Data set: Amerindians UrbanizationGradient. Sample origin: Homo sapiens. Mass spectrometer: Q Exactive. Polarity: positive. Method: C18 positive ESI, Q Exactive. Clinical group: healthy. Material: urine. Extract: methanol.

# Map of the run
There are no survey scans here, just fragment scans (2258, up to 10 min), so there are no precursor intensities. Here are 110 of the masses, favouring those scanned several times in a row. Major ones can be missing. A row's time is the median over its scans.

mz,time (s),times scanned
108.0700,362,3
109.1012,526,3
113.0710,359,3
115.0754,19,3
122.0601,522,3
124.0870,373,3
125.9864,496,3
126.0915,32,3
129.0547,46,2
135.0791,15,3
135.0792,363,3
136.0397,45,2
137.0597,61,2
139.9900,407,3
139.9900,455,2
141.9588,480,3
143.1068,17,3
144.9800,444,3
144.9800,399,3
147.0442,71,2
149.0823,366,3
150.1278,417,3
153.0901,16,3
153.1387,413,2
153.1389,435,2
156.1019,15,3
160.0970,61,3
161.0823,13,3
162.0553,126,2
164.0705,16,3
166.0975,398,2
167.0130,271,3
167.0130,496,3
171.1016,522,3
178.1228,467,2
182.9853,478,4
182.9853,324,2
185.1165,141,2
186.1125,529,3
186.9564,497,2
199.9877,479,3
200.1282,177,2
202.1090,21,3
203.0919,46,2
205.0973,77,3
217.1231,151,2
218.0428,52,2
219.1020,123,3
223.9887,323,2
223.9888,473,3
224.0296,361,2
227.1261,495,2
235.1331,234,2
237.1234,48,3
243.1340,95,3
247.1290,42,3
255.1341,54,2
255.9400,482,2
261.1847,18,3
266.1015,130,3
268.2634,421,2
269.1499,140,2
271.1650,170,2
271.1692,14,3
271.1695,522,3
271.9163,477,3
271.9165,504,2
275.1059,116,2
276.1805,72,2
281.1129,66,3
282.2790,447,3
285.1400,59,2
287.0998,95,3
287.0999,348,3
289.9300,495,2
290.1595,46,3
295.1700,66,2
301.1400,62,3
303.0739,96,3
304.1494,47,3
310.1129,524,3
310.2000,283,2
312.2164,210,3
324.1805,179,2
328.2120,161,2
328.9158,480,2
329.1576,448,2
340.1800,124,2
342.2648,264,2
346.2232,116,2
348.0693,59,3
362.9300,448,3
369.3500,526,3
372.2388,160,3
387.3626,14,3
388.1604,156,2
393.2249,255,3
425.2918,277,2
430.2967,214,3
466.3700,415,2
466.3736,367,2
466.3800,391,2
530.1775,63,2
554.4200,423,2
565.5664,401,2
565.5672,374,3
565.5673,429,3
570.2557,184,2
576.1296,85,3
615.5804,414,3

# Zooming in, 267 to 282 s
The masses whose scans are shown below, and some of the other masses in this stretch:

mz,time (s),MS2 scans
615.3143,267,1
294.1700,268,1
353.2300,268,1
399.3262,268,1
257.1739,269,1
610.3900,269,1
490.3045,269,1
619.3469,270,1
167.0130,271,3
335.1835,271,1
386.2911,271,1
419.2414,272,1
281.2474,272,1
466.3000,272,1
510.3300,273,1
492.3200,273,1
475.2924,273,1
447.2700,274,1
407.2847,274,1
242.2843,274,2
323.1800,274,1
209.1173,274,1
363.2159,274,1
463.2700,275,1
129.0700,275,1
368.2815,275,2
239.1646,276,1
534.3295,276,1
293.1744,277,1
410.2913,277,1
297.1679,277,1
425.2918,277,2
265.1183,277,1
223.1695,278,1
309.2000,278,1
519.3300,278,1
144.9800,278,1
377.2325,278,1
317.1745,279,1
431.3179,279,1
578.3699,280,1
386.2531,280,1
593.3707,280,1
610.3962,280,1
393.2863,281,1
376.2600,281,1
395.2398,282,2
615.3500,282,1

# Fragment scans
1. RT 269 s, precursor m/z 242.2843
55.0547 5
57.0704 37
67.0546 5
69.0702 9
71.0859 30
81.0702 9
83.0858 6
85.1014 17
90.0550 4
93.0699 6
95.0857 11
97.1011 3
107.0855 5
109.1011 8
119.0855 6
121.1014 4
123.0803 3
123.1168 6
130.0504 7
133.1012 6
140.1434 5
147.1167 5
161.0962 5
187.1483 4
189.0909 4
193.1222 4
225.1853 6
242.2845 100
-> The ion is C16H36N+.

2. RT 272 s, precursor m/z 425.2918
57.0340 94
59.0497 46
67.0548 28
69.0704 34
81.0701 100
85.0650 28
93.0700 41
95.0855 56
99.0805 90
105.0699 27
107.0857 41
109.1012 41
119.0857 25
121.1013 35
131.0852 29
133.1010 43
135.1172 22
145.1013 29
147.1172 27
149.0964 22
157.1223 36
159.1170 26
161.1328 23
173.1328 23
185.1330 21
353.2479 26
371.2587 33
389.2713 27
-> Ion C24H41O6+, likely [M+H]+ of C24H40O6; structure open.
Possible structures for C24H40O6 [M+H]+ (probability): muqubilone, CC(=O)CCCC(C)(C)C(=O)CCC(C)=CCCC1(C)CCC(C(C)C(=O)O)OO1: 23%; CCC1C(CCCCCCC2(C)CC(C)(CC(=O)O)OO2)C2C(O)C(O)C=C(C)C12: 4%; something else: 73%
Fragment ions: 57.0340 C3H5O+; 59.0497 C3H7O+; 67.0548 C5H7+; 69.0704 C5H9+; 81.0701 C6H9+; 85.0650 C5H9O+; 93.0700 C7H9+; 95.0855 C7H11+; 99.0805 C6H11O+; 105.0699 C8H9+; 107.0857 C8H11+; 109.1012 C8H13+; 119.0857 C9H11+; 121.1013 C9H13+; 131.0852 C10H11+; 133.1010 C10H13+; 135.1172 C10H15+; 145.1013 C11H13+; 147.1172 C11H15+; 149.0964 C10H13O+; 157.1223 C9H17O2+; 159.1170 C12H15+; 161.1328 C12H17+; 173.1328 C13H17+; 185.1330 C14H17+; 353.2479 C24H33O2+; 371.2587 C24H35O3+; 389.2713 C24H37O4+

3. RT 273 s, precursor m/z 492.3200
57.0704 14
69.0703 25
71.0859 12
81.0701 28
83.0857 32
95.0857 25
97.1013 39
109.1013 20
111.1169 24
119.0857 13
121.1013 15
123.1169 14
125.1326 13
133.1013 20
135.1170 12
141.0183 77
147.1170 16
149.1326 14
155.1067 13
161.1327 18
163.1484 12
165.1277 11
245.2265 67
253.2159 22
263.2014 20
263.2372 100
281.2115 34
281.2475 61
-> Ion C24H46NO9+, likely [M+NH4]+ of C24H42O9; structure open. A better scan would help confirm this.
Possible structures for C24H42O9 [M+NH4]+ (probability): CCCCCCC(CC=CCCCCCCCC(=O)O)OC1OC(C(=O)O)C(O)C(O)C1O (in silico): 7%; CCCCCCCCC=CC(CCCCCCC(=O)O)OC1OC(C(=O)O)C(O)C(O)C1O (in silico): 3%; something else: 90%
Fragment ions: 57.0704 C4H9+; 69.0703 C5H9+; 71.0859 C5H11+; 81.0701 C6H9+; 83.0857 C6H11+; 95.0857 C7H11+; 97.1013 C7H13+; 109.1013 C8H13+; 111.1169 C8H15+; 119.0857 C9H11+; 121.1013 C9H13+; 123.1169 C9H15+; 125.1326 C9H17+; 133.1013 C10H13+; 135.1170 C10H15+; 141.0183 C6H5O4+; 147.1170 C11H15+; 149.1326 C11H17+; 155.1067 C9H15O2+; 161.1327 C12H17+; 163.1484 C12H19+; 165.1277 C11H17O+; 245.2265 C18H29+; 253.2159 C16H29O2+; 263.2014 C17H27O2+; 263.2372 C18H31O+; 281.2115 C17H29O3+; 281.2475 C18H33O2+

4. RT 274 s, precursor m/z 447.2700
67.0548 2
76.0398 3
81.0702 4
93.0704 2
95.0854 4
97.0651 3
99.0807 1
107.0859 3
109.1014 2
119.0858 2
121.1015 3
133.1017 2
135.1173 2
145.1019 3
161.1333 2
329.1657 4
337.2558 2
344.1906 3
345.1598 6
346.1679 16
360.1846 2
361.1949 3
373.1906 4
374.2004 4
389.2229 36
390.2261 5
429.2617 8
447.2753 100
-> Best ion formula, uncertain: C24H40NaO6+. This ion alone may not settle the call.

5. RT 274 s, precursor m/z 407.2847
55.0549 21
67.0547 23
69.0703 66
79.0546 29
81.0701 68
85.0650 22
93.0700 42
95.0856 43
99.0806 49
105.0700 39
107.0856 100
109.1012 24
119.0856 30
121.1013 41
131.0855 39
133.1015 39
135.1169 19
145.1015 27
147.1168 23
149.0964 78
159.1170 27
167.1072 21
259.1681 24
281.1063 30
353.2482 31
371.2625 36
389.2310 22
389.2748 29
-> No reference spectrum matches. No formula scored well. Mass differences fit H2O to 389.2748, 2 H2O to 371.2625. Low-mass fragments fit 159.1170 C12H15+, 147.1168 C11H15+, 145.1015 C11H13+, 135.1169 C10H15+, 133.1015 C10H13+, 131.0855 C10H11+, 121.1013 C9H13+, 119.0856 C9H11+, 109.1012 C8H13+, 107.0856 C8H11+, 105.0700 C8H9+, 95.0856 C7H11+, 93.0700 C7H9+, 81.0701 C6H9+, 79.0546 C6H7+, 69.0703 C5H9+, 67.0547 C5H7+, 55.0549 C4H7+.

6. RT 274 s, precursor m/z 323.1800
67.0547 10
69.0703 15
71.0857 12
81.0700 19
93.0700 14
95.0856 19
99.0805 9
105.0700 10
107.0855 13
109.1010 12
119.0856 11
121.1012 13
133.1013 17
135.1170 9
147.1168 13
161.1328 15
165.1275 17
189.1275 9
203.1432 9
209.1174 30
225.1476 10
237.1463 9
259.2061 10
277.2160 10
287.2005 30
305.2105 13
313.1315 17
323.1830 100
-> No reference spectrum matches. No formula scored well. Low-mass fragments fit 161.1328 C12H17+, 147.1168 C11H15+, 135.1170 C10H15+, 133.1013 C10H13+, 121.1012 C9H13+, 119.0856 C9H11+, 109.1010 C8H13+, 107.0855 C8H11+, 105.0700 C8H9+, 95.0856 C7H11+, 93.0700 C7H9+, 81.0700 C6H9+, 71.0857 C5H11+, 69.0703 C5H9+, 67.0547 C5H7+.

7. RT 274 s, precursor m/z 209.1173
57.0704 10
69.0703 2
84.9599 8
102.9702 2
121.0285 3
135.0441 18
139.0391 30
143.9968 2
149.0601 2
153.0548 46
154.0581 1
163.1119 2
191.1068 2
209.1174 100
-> The ion is C12H17O3+.
Fragment ions: 57.0704 C4H9+; 121.0285 C7H5O2+; 135.0441 C8H7O2+; 139.0391 C7H7O3+; 149.0601 C9H9O2+; 153.0548 C8H9O3+; 191.1068 C12H15O2+; 209.1174 precursor

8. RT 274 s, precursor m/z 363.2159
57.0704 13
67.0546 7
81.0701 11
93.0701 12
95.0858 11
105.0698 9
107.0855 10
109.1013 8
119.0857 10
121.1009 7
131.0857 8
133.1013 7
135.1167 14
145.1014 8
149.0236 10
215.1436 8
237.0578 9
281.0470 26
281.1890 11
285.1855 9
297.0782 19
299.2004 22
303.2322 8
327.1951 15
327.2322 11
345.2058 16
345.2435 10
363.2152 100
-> Ion C21H31O5+, likely [M+H]+ of C21H30O5; structure open. A better scan would help confirm this.
Fragment ions: 57.0704 C4H9+; 67.0546 C5H7+; 81.0701 C6H9+; 93.0701 C7H9+; 95.0858 C7H11+; 105.0698 C8H9+; 107.0855 C8H11+; 109.1013 C8H13+; 119.0857 C9H11+; 121.1009 C9H13+; 131.0857 C10H11+; 133.1013 C10H13+; 135.1167 C10H15+; 145.1014 C11H13+; 149.0236 C8H5O3+; 215.1436 C15H19O+; 281.1890 C20H25O+; 285.1855 C19H25O2+; 299.2004 C20H27O2+; 327.1951 C21H27O3+; 345.2058 C21H29O4+; 363.2152 precursor

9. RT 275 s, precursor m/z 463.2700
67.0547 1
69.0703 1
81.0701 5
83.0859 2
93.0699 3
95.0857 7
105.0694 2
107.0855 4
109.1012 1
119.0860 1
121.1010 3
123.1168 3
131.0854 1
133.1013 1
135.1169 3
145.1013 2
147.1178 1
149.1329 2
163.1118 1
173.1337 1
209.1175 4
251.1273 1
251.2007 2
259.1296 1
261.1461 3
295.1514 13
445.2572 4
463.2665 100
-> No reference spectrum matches. No formula scored well. Low-mass fragments fit 173.1337 C13H17+, 149.1329 C11H17+, 147.1178 C11H15+, 145.1013 C11H13+, 135.1169 C10H15+, 133.1013 C10H13+, 131.0854 C10H11+, 123.1168 C9H15+, 121.1010 C9H13+, 119.0860 C9H11+, 109.1012 C8H13+, 107.0855 C8H11+, 105.0694 C8H9+, 95.0857 C7H11+, 93.0699 C7H9+, 83.0859 C6H11+, 81.0701 C6H9+, 69.0703 C5H9+, 67.0547 C5H7+.

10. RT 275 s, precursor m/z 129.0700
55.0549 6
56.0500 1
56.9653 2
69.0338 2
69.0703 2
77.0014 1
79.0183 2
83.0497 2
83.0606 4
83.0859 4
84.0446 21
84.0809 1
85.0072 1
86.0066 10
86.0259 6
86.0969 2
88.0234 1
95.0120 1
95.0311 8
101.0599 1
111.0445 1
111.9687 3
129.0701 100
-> Best ion formula, uncertain: C10H9+.

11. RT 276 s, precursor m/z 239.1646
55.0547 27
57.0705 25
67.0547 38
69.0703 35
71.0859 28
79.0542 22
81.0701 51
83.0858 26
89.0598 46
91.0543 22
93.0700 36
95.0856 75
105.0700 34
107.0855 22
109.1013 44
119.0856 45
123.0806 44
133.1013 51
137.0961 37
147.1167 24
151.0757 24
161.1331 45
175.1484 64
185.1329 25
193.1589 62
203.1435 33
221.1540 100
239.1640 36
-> The ion is C14H23O3+.
Fragment ions: 55.0547 C4H7+; 57.0705 C4H9+; 67.0547 C5H7+; 69.0703 C5H9+; 71.0859 C5H11+; 79.0542 C6H7+; 81.0701 C6H9+; 83.0858 C6H11+; 91.0543 C7H7+; 93.0700 C7H9+; 95.0856 C7H11+; 105.0700 C8H9+; 107.0855 C8H11+; 109.1013 C8H13+; 119.0856 C9H11+; 123.0806 C8H11O+; 133.1013 C10H13+; 137.0961 C9H13O+; 147.1167 C11H15+; 151.0757 C9H11O2+; 161.1331 C12H17+; 175.1484 C13H19+; 185.1329 C14H17+; 193.1589 C13H21O+; 203.1435 C14H19O+; 221.1540 C14H21O2+; 239.1640 precursor

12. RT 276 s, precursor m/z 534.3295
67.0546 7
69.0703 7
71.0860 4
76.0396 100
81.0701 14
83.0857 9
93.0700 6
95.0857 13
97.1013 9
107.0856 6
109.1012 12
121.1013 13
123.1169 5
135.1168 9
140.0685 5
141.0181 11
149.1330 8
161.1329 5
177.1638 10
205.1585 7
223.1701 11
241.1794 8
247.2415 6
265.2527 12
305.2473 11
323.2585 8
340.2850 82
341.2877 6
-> Ion C26H48NO10+, likely [M+H]+ of C26H47NO10; structure open. Likely class: Carboxylic acids and derivatives.
Possible structures for C26H47NO10 [M+H]+ (probability): CCCCCCC(CCCCCCCCCCC(=O)NCC(=O)O)OC1OC(C(=O)O)C(O)C(O)C1O (in silico): 13%; something else: 87%
Fragment ions: 67.0546 C5H7+; 69.0703 C5H9+; 71.0860 C5H11+; 76.0396 C2H6NO2+; 81.0701 C6H9+; 83.0857 C6H11+; 93.0700 C7H9+; 95.0857 C7H11+; 97.1013 C7H13+; 107.0856 C8H11+; 109.1012 C8H13+; 121.1013 C9H13+; 123.1169 C9H15+; 135.1168 C10H15+; 141.0181 C6H5O4+; 149.1330 C11H17+; 161.1329 C12H17+; 177.1638 C13H21+; 205.1585 C14H21O+; 223.1701 C14H23O2+; 241.1794 C14H25O3+; 247.2415 C18H31+; 265.2527 C18H33O+; 305.2473 C20H33O2+; 323.2585 C20H35O3+; 340.2850 C20H38NO3+

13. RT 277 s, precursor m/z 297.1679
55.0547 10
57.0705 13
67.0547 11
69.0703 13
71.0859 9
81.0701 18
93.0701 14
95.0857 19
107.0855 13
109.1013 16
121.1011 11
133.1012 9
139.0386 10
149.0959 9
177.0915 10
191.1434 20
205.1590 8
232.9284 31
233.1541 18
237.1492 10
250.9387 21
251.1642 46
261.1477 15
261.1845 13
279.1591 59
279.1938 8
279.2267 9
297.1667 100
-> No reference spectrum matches. No formula scored well. Mass differences fit 2 H2O to 261.1477. Low-mass fragments fit 133.1012 C10H13+, 121.1011 C9H13+, 109.1013 C8H13+, 107.0855 C8H11+, 95.0857 C7H11+, 93.0701 C7H9+, 81.0701 C6H9+, 71.0859 C5H11+, 69.0703 C5H9+, 67.0547 C5H7+, 57.0705 C4H9+, 55.0547 C4H7+.

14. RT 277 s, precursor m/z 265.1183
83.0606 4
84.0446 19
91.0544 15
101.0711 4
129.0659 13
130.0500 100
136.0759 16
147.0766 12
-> C13H16N2O4, seen as [M+H]+. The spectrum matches Phenylacetylglutamine, O=C(Cc1ccccc1)NC(CCC(N)=O)C(=O)O (MSI level 2). Isomers are not excluded.
Fragment ions: 83.0606 C4H7N2+; 84.0446 C4H6NO+; 91.0544 C7H7+ benzyl/tropylium; 101.0711 C4H9N2O+; 129.0659 C5H9N2O2+; 130.0500 C5H8NO3+ from *C(CCC(N)=O)C(=O)O; 136.0759 C8H10NO+ from *NC(=O)Cc1ccccc1; 147.0766 C5H11N2O3+ from *NC(CCC(N)=O)C(=O)O

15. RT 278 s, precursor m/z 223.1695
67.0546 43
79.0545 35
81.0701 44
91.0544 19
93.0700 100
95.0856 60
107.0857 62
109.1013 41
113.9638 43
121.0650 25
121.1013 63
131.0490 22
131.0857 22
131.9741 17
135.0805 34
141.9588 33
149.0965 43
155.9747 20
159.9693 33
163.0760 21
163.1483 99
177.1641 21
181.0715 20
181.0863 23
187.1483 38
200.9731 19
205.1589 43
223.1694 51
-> The ion is C14H23O2+.
Fragment ions: 67.0546 C5H7+; 79.0545 C6H7+; 81.0701 C6H9+; 91.0544 C7H7+; 93.0700 C7H9+; 95.0856 C7H11+; 107.0857 C8H11+; 109.1013 C8H13+; 121.0650 C8H9O+; 121.1013 C9H13+; 135.0805 C9H11O+; 149.0965 C10H13O+; 163.1483 C12H19+; 177.1641 C13H21+; 187.1483 C14H19+; 205.1589 C14H21O+; 223.1694 precursor

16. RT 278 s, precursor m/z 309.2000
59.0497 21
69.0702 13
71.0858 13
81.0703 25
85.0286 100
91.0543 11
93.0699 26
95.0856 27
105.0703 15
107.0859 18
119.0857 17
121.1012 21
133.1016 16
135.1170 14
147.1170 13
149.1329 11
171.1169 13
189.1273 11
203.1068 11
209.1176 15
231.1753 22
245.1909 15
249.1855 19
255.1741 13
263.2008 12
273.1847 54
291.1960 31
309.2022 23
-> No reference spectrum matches. No formula scored well. Low-mass fragments fit 149.1329 C11H17+, 147.1170 C11H15+, 135.1170 C10H15+, 133.1016 C10H13+, 121.1012 C9H13+, 119.0857 C9H11+, 107.0859 C8H11+, 105.0703 C8H9+, 95.0856 C7H11+, 93.0699 C7H9+, 91.0543 C7H7+, 85.0286 C4H5O2+, 81.0703 C6H9+, 71.0858 C5H11+, 69.0702 C5H9+, 59.0497 C3H7O+.

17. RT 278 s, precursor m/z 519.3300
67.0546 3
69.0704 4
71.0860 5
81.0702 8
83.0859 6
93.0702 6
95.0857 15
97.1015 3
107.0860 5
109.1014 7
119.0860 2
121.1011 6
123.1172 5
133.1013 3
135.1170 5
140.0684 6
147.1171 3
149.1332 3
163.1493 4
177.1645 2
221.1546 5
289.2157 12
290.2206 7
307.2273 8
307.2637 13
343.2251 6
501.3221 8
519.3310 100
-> Best ion formula, uncertain: C28H48NaO7+. A better scan would help confirm this.
Fragment ions: 67.0546 C5H7+; 69.0704 C5H9+; 71.0860 C5H11+; 81.0702 C6H9+; 83.0859 C6H11+; 93.0702 C7H9+; 95.0857 C7H11+; 97.1015 C7H13+; 107.0860 C8H11+; 109.1014 C8H13+; 119.0860 C9H11+; 121.1011 C9H13+; 123.1172 C9H15+; 133.1013 C10H13+; 135.1170 C10H15+; 147.1171 C11H15+; 149.1332 C11H17+; 163.1493 C12H19+; 177.1645 C13H21+; 221.1546 C14H21O2+; 307.2273 C19H31O3+; 307.2637 C20H35O2+; 343.2251 C20H32NaO3+; 501.3221 C28H46NaO6+; 519.3310 precursor

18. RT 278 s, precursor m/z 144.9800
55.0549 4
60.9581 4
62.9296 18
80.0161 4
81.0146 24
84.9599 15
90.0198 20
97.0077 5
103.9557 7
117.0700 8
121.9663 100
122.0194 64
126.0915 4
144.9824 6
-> Likely inorganic or metal-containing ion. A better scan would help confirm this.

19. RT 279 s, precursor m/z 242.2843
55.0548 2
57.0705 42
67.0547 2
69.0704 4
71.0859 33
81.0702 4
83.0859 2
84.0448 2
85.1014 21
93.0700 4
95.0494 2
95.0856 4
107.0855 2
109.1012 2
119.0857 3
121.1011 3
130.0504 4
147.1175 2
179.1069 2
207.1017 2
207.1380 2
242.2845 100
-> The ion is C16H36N+. Likely class: Organonitrogen compounds.
Fragment ions: 55.0548 C4H7+; 57.0705 C4H9+; 69.0704 C5H9+; 71.0859 C5H11+; 83.0859 C6H11+; 85.1014 C6H13+; 242.2845 precursor

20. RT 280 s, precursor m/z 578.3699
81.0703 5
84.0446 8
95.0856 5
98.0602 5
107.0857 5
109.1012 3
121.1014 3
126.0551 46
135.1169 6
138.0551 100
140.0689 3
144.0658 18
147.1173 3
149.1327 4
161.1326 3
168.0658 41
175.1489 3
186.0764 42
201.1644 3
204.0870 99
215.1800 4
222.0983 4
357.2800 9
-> Best ion formula, uncertain: C32H52NO8+.
Fragment ions: 81.0703 C6H9+; 84.0446 C4H6NO+; 95.0856 C7H11+; 98.0602 C5H8NO+; 107.0857 C8H11+; 126.0551 C6H8NO2+; 135.1169 C10H15+; 138.0551 C7H8NO2+; 144.0658 C6H10NO3+; 149.1327 C11H17+; 168.0658 C8H10NO3+; 186.0764 C8H12NO4+; 204.0870 C8H14NO5+; 215.1800 C16H23+; 222.0983 C8H16NO6+; 357.2800 C24H37O2+

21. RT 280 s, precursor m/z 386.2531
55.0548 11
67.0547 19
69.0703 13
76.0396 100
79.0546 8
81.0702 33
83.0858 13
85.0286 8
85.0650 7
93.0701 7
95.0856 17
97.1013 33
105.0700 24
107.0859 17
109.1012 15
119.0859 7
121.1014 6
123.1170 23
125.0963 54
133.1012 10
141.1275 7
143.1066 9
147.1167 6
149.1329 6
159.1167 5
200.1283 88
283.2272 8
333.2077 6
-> Best ion formula, uncertain: C20H36NO6+. This ion alone may not settle the call.
Fragment ions: 55.0548 C4H7+; 67.0547 C5H7+; 69.0703 C5H9+; 76.0396 C2H6NO2+; 79.0546 C6H7+; 81.0702 C6H9+; 83.0858 C6H11+; 85.0286 C4H5O2+; 85.0650 C5H9O+; 93.0701 C7H9+; 95.0856 C7H11+; 97.1013 C7H13+; 105.0700 C8H9+; 107.0859 C8H11+; 109.1012 C8H13+; 119.0859 C9H11+; 121.1014 C9H13+; 123.1170 C9H15+; 125.0963 C8H13O+; 133.1012 C10H13+; 141.1275 C9H17O+; 143.1066 C8H15O2+; 147.1167 C11H15+; 149.1329 C11H17+; 159.1167 C12H15+; 200.1283 C10H18NO3+; 283.2272 C17H31O3+; 333.2077 C20H29O4+

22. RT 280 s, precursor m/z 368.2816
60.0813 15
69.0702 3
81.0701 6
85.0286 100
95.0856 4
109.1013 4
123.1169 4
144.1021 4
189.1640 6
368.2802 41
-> acylcarnitine; CAR 14:2; C21H37NO4; [M+H]+. Double-bond position and branching are not determined.
Fragment ions: 60.0813 C3H10N+; 81.0701 C6H9+; 85.0286 C4H5O2+; 95.0856 C7H11+; 109.1013 C8H13+; 189.1640 C14H21+; 368.2802 precursor

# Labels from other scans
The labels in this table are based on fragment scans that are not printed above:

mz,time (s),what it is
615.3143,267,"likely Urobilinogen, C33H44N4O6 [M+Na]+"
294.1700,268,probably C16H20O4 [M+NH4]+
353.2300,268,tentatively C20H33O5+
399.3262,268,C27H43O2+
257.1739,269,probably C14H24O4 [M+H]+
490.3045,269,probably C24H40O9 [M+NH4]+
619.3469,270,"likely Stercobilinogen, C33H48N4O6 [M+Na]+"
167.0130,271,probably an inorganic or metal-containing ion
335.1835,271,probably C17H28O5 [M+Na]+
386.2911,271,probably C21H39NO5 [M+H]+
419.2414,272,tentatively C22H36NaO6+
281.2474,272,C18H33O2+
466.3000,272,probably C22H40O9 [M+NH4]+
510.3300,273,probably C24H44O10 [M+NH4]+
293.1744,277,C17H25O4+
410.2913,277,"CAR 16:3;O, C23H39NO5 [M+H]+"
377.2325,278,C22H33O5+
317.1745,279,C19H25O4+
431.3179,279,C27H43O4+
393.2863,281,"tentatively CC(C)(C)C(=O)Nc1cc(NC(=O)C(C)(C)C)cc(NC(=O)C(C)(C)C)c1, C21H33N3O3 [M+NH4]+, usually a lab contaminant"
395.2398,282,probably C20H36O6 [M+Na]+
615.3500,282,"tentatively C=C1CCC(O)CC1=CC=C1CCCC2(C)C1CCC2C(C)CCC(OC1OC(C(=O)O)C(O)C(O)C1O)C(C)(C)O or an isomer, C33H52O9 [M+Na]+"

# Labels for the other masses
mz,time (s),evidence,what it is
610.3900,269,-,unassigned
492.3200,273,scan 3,probably C24H42O9 [M+NH4]+
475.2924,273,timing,probably [M+H-H2O]+ of the molecule that gives 510.3300 (C24H44O10)
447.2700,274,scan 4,tentatively C24H40NaO6+
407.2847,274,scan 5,unassigned
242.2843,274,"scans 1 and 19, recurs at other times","probably C16H36N+ (perhaps background, or a peak's tail)"
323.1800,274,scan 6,unassigned
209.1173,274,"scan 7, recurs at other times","C12H17O3+ (perhaps background, or a peak's tail)"
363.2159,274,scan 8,probably C21H30O5 [M+H]+
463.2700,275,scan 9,unassigned
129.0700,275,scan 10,tentatively C10H9+
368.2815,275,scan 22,"CAR 14:2, C21H37NO4 [M+H]+"
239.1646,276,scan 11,C14H23O3+
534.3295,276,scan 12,probably C26H47NO10 [M+H]+
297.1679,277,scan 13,unassigned
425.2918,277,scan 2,probably C24H40O6 [M+H]+
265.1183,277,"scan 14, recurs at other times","putatively Phenylacetylglutamine, C13H16N2O4 [M+H]+ (perhaps background, or a peak's tail)"
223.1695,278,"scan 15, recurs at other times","C14H23O2+ (perhaps background, or a peak's tail)"
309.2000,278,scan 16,unassigned
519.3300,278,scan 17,tentatively C28H48NaO7+
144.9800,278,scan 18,probably an inorganic or metal-containing ion
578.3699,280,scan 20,tentatively C32H52NO8+
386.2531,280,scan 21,tentatively C20H36NO6+
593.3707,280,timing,probably [M+H]+ of the molecule that gives 615.3500 (C33H52O9)
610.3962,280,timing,probably [M+NH4]+ of the molecule that gives 615.3500 (C33H52O9)
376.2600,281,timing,"probably [M+H]+ of the molecule that gives 393.2863 (C21H33N3O3), usually a lab contaminant"

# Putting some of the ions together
- At 273 s, 2 masses probably come from one molecule, C24H44O10: 510.3300 [M+NH4]+ and 475.2924 [M+H-H2O]+.
- At 281 s, 2 masses probably come from one molecule, tentatively CC(C)(C)C(=O)Nc1cc(NC(=O)C(C)(C)C)cc(NC(=O)C(C)(C)C)c1 (C21H33N3O3), usually a lab contaminant: 393.2863 [M+NH4]+ and 376.2600 [M+H]+.
- At 282 s, 3 masses probably come from one molecule, tentatively C=C1CCC(O)CC1=CC=C1CCCC2(C)C1CCC2C(C)CCC(OC1OC(C(=O)O)C(O)C(O)C1O)C(C)(C)O or an isomer (C33H52O9): 615.3500 [M+Na]+, 593.3707 [M+H]+ and 610.3962 [M+NH4]+.